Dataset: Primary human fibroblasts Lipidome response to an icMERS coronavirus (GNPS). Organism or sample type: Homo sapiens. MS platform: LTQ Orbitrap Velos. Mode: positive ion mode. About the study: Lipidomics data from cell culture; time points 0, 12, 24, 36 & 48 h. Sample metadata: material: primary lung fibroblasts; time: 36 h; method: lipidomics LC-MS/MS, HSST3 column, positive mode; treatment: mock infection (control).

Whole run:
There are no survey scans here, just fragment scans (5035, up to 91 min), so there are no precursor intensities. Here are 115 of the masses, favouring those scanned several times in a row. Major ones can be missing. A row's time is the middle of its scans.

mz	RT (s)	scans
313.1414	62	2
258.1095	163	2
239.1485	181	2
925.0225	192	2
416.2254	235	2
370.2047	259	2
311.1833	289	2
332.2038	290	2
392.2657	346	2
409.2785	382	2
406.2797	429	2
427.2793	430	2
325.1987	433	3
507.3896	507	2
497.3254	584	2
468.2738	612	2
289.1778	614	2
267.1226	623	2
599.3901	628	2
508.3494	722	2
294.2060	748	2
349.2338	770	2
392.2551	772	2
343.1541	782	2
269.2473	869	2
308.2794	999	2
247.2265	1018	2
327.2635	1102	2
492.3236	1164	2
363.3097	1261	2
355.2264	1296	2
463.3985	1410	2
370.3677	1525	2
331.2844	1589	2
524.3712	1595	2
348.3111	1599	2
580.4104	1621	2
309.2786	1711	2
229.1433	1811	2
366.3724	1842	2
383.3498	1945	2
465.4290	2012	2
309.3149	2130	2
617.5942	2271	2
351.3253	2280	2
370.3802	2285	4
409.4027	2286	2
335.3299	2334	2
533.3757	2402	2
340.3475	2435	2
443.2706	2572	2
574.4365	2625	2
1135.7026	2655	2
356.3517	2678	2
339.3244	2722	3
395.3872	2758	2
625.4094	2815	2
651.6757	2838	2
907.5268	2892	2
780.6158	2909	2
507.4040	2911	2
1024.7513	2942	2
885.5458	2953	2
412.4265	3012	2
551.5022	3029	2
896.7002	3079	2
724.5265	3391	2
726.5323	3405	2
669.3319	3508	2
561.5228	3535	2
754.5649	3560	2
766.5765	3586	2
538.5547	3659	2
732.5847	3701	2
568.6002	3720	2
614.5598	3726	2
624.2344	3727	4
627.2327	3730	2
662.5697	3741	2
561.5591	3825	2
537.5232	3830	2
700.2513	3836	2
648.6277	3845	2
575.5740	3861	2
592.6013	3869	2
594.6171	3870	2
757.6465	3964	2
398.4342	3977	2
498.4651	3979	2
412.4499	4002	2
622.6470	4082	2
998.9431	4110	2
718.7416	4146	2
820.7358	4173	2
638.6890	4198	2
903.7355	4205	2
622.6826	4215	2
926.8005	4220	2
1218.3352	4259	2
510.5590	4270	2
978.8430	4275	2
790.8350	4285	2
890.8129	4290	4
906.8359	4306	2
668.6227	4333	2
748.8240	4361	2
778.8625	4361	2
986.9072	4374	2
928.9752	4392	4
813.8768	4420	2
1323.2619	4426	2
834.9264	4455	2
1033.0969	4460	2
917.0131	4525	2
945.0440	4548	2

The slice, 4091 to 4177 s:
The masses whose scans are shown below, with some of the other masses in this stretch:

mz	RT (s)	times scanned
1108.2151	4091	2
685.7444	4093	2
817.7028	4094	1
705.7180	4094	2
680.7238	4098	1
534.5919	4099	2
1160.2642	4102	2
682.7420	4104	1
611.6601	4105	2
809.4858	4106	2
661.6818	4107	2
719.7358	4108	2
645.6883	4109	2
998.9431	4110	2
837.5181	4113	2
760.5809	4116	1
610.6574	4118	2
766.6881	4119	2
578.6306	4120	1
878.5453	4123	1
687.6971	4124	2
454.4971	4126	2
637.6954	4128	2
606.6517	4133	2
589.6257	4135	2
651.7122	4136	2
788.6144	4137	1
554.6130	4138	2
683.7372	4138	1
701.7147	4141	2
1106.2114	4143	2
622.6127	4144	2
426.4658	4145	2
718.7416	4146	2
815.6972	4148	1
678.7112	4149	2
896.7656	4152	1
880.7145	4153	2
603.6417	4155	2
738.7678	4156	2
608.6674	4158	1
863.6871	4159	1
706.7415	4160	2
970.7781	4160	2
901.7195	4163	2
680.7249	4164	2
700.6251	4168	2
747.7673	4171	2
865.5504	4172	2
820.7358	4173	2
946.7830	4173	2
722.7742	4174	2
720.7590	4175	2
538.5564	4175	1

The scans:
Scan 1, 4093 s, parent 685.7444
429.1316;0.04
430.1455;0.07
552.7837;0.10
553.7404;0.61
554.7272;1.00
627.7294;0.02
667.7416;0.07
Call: Reads as inorganic or metal-containing ion. This scan alone may not settle the call.

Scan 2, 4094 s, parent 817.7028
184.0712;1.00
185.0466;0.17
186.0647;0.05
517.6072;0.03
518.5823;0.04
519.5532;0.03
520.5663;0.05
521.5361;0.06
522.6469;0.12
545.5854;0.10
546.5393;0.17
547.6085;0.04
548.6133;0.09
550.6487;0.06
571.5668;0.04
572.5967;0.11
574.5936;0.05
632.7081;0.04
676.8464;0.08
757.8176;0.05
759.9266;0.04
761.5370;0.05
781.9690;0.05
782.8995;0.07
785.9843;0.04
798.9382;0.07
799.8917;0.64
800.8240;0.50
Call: Ion formula probably C47H96N2O6P+. The selected precursor is its M+2 isotope peak.

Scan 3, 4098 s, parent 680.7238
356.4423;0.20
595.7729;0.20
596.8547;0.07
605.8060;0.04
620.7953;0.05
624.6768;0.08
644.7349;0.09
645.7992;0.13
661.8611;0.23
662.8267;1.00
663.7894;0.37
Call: Reads as inorganic or metal-containing ion. This scan alone may not settle the call.

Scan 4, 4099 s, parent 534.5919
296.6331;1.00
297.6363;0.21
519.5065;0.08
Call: Ion formula probably C37H76N+. This scan alone may not settle the call.

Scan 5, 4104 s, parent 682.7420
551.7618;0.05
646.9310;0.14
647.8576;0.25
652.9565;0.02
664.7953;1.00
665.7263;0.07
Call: Reads as inorganic or metal-containing ion. This scan alone may not settle the call.

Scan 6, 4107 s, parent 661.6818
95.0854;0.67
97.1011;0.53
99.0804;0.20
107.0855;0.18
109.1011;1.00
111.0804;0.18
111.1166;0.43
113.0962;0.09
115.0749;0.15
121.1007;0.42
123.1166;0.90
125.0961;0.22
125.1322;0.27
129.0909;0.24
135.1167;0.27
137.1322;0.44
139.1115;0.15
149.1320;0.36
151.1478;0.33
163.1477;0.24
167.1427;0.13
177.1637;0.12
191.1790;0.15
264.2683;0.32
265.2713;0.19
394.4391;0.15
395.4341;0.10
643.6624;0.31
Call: Tentative formulas, best first: C45H89O2+ 0.46. Low-mass fragments fit 163.1477 C12H19+, 151.1478 C11H19+, 149.1320 C11H17+, 137.1322 C10H17+, 135.1167 C10H15+, 125.1322 C9H17+, 123.1166 C9H15+, 121.1007 C9H13+, 113.0962 C7H13O+, 111.1166 C8H15+, 109.1011 C8H13+, 107.0855 C8H11+, 97.1011 C7H13+, 95.0854 C7H11+.

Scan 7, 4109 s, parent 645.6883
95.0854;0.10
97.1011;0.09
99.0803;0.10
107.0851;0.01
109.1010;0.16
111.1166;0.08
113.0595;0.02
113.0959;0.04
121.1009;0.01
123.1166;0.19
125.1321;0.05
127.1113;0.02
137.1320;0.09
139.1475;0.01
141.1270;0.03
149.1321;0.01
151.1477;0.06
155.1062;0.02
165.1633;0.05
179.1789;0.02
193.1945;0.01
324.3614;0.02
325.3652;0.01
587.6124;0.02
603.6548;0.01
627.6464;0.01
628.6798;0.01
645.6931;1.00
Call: Ion formula probably C45H89O+.
Fragment ions:
95.0854: C7H11+
97.1011: C7H13+
99.0803: C6H11O+
107.0851: C8H11+
109.1010: C8H13+
111.1166: C8H15+
113.0959: C7H13O+
121.1009: C9H13+
123.1166: C9H15+
125.1321: C9H17+
127.1113: C8H15O+
137.1320: C10H17+
139.1475: C10H19+
141.1270: C9H17O+
149.1321: C11H17+
151.1477: C11H19+
165.1633: C12H21+
179.1789: C13H23+
193.1945: C14H25+
587.6124: C41H79O+ loss of C4H10
645.6931: C45H89O+ (precursor)

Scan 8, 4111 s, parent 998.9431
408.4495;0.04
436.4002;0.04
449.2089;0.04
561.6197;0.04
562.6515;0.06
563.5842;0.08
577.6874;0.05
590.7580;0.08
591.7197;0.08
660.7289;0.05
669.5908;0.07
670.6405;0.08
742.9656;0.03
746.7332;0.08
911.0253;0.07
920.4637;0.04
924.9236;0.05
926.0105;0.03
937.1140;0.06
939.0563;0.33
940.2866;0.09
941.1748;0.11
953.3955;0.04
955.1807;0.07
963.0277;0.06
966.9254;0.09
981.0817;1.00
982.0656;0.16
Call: Ion formula probably C65H124NO5+. This scan alone may not settle the call.

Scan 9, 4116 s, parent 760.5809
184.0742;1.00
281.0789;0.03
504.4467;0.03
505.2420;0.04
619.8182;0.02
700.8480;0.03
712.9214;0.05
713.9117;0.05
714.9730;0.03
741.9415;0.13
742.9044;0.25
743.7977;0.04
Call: PC 34:1, C42H82NO8P, [M+H]+; phosphatidylcholine by its class-specific fragments. Only the total of carbons and double bonds is known.

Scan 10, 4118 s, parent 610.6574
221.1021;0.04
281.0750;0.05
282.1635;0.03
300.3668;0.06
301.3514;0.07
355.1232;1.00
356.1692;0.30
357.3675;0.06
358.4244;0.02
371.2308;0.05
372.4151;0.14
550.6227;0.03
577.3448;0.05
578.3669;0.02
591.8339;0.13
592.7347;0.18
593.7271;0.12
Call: Reads as siloxane background ion. This scan alone may not settle the call.

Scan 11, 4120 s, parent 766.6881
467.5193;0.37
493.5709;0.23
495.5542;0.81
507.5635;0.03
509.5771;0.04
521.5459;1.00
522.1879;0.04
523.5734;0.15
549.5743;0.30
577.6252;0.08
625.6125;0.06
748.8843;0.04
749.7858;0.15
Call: Ion formula C47H92NO6+; adduct and structure open. This scan alone may not settle the call.

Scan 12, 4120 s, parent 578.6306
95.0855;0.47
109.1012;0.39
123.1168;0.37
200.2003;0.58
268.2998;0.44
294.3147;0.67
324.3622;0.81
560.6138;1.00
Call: Reads as inorganic or metal-containing ion. This scan alone may not settle the call.

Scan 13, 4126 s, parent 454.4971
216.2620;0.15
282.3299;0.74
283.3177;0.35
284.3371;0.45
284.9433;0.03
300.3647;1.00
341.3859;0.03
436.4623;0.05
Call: Ion formula probably C30H64NO+.

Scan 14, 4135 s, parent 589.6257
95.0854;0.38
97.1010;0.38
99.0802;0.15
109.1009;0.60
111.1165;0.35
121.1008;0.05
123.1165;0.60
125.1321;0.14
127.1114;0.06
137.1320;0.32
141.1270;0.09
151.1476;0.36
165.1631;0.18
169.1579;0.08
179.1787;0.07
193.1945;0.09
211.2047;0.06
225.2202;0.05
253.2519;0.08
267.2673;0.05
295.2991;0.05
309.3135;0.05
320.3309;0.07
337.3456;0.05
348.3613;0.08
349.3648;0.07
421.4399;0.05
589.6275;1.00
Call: Ion formula probably C41H81O+.
Fragment ions:
95.0854: C7H11+
97.1010: C7H13+
99.0802: C6H11O+
109.1009: C8H13+
111.1165: C8H15+
121.1008: C9H13+
123.1165: C9H15+
125.1321: C9H17+
127.1114: C8H15O+
137.1320: C10H17+
141.1270: C9H17O+
151.1476: C11H19+
165.1631: C12H21+
169.1579: C11H21O+
179.1787: C13H23+
193.1945: C14H25+
211.2047: C14H27O+
225.2202: C15H29O+
253.2519: C17H33O+
267.2673: C18H35O+
295.2991: C20H39O+
309.3135: C21H41O+
337.3456: C23H45O+
421.4399: C29H57O+
589.6275: C41H81O+ (precursor)

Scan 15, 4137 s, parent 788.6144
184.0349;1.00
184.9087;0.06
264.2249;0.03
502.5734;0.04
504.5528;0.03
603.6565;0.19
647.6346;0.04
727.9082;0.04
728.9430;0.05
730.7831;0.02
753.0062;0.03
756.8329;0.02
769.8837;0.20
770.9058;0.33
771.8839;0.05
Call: Ion formula probably C44H87NO8P+.

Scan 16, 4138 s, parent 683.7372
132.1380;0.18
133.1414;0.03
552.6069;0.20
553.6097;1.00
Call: Reads as inorganic or metal-containing ion. This scan alone may not settle the call.

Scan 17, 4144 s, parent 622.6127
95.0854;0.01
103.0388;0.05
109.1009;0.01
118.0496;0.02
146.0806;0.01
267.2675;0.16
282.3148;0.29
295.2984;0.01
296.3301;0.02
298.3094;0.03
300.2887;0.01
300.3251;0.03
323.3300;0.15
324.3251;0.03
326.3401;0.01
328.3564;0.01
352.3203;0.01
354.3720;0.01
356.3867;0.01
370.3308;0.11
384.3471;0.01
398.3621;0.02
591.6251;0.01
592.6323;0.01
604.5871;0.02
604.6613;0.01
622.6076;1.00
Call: Tentative formulas, best first: C40H80NO3+ 0.57. The first would be C40H79NO3 as [M+H]+. Under C40H80NO3+: peaks explained: 398.3621 C24H48NO3+, 370.3308 C22H44NO3+, 356.3867 C23H50NO+, 324.3251 C21H42NO+, 323.3300 C22H43O+, 300.3251 C19H42NO+, 298.3094 C19H40NO+, 296.3301 C20H42N+, 282.3148 C19H40N+, 267.2675 C18H35O+, 118.0496 C4H8NO3+, 103.0388 C4H7O3+.

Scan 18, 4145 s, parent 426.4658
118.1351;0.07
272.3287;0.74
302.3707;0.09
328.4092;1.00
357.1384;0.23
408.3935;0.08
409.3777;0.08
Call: Ion formula C28H60NO+; adduct and structure open. This scan alone may not settle the call.

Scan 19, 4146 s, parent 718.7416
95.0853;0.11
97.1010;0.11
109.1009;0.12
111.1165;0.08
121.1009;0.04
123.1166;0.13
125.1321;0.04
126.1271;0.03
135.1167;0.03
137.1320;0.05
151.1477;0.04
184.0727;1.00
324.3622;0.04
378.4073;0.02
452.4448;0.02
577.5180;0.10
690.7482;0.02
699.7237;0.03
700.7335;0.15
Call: Precursor loses H2O to 700.7335. Low-mass fragments fit 137.1320 C10H17+, 123.1166 C9H15+, 111.1165 C8H15+, 109.1009 C8H13+, 97.1010 C7H13+, 95.0853 C7H11+.

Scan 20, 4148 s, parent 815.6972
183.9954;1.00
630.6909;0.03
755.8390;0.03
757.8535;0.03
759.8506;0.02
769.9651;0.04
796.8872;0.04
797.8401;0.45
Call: Ion formula probably C47H96N2O6P+.

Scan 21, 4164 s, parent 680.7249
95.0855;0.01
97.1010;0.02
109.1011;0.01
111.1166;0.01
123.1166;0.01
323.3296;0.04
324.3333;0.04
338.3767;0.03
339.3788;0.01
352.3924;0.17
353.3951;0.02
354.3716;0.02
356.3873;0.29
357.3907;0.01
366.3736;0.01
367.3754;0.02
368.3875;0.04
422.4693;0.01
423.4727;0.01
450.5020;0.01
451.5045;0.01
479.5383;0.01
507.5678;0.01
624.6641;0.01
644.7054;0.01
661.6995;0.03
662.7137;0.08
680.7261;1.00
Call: The ion is best explained as C45H94NO2+.
Fragment ions:
97.1010: C7H13+
323.3296: C22H43O+
338.3767: C23H48N+
352.3924: C24H50N+
354.3716: C23H48NO+
356.3873: C23H50NO+
366.3736: C24H48NO+
368.3875: C24H50NO+
662.7137: C45H92NO+ loss of H2O
680.7261: C45H94NO2+ (precursor)

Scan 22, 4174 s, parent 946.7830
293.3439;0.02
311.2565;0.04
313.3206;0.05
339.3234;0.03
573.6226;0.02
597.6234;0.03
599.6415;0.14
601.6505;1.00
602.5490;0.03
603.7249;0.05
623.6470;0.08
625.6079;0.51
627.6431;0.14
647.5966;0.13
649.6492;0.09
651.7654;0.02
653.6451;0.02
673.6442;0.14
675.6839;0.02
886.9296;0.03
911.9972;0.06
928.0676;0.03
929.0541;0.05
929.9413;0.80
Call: Ion formula C61H104NO6+; adduct and structure open. Class: Glycerolipids.
Fragment ions:
623.6470: C45H83+
625.6079: C40H81O4+
627.6431: C44H83O+
647.5966: C42H79O4+
649.6492: C43H85O3+
673.6442: C45H85O3+

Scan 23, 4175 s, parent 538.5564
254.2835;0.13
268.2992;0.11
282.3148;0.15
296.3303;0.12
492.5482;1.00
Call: C35H72NO2+; most likely C35H71NO2 as [M+H]+. No structure assigned. Class: Carboxylic acids and derivatives.
Ranked candidates for C35H71NO2 [M+H]+:
0.05 CCCCCCCCCCCCCCCCCC(NCCCCCCCCCCCCCCCC)C(=O)O (in silico)
0.04 CCCCCCCCCCCCCCCCCCNC(CCCCCCCCCCCCCCC)C(=O)O (in silico)
0.03 CCCCCCCCCCCCCCCCCCC(NCCCCCCCCCCCCCCC)C(=O)O (in silico)
0.88 not listed
Fragment ions:
254.2835: C17H36N+
268.2992: C18H38N+
282.3148: C19H40N+
296.3303: C20H42N+
492.5482: C34H70N+ loss of CH2O2

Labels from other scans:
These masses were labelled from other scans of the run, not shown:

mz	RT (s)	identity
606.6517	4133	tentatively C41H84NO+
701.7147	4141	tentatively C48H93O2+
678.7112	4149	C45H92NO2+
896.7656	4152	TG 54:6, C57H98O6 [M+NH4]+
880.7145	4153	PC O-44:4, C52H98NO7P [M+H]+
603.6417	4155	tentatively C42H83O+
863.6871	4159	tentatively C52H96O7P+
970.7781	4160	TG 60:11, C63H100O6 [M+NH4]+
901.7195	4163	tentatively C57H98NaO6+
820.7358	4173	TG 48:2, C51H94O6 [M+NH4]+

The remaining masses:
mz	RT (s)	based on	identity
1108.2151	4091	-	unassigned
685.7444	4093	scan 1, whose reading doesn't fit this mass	unassigned
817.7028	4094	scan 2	perhaps an isotope peak of C47H96N2O6P+
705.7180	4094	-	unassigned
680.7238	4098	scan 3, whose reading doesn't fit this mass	unassigned
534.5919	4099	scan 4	tentatively C37H76N+
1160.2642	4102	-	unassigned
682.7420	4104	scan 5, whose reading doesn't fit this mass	unassigned
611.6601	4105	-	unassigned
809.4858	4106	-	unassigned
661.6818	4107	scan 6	unassigned
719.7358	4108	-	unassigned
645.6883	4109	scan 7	tentatively C45H89O+
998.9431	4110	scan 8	tentatively C65H124NO5+
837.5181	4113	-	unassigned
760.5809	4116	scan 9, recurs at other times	PC 34:1, C42H82NO8P [M+H]+ (perhaps background, or a peak's tail)
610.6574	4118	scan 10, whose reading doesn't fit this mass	unassigned
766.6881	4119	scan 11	probably C47H92NO6+
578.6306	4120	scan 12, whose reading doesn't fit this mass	unassigned
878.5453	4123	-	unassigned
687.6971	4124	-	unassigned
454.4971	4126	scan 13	tentatively C30H64NO+
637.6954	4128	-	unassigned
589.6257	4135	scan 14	tentatively C41H81O+
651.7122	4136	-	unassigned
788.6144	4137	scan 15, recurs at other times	tentatively C44H87NO8P+ (perhaps background, or a peak's tail)
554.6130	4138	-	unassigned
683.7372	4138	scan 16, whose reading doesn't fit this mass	unassigned
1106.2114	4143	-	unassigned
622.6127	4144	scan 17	unassigned
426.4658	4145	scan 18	probably C28H60NO+
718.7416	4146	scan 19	unassigned
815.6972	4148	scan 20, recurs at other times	tentatively C47H96N2O6P+ (perhaps background, or a peak's tail)
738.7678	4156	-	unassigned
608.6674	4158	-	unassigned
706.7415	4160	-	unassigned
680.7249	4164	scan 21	C45H94NO2+
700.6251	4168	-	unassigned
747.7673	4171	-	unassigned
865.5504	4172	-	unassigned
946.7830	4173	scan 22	C61H104NO6+
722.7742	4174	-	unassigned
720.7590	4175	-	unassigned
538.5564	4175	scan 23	probably C35H71NO2 [M+H]+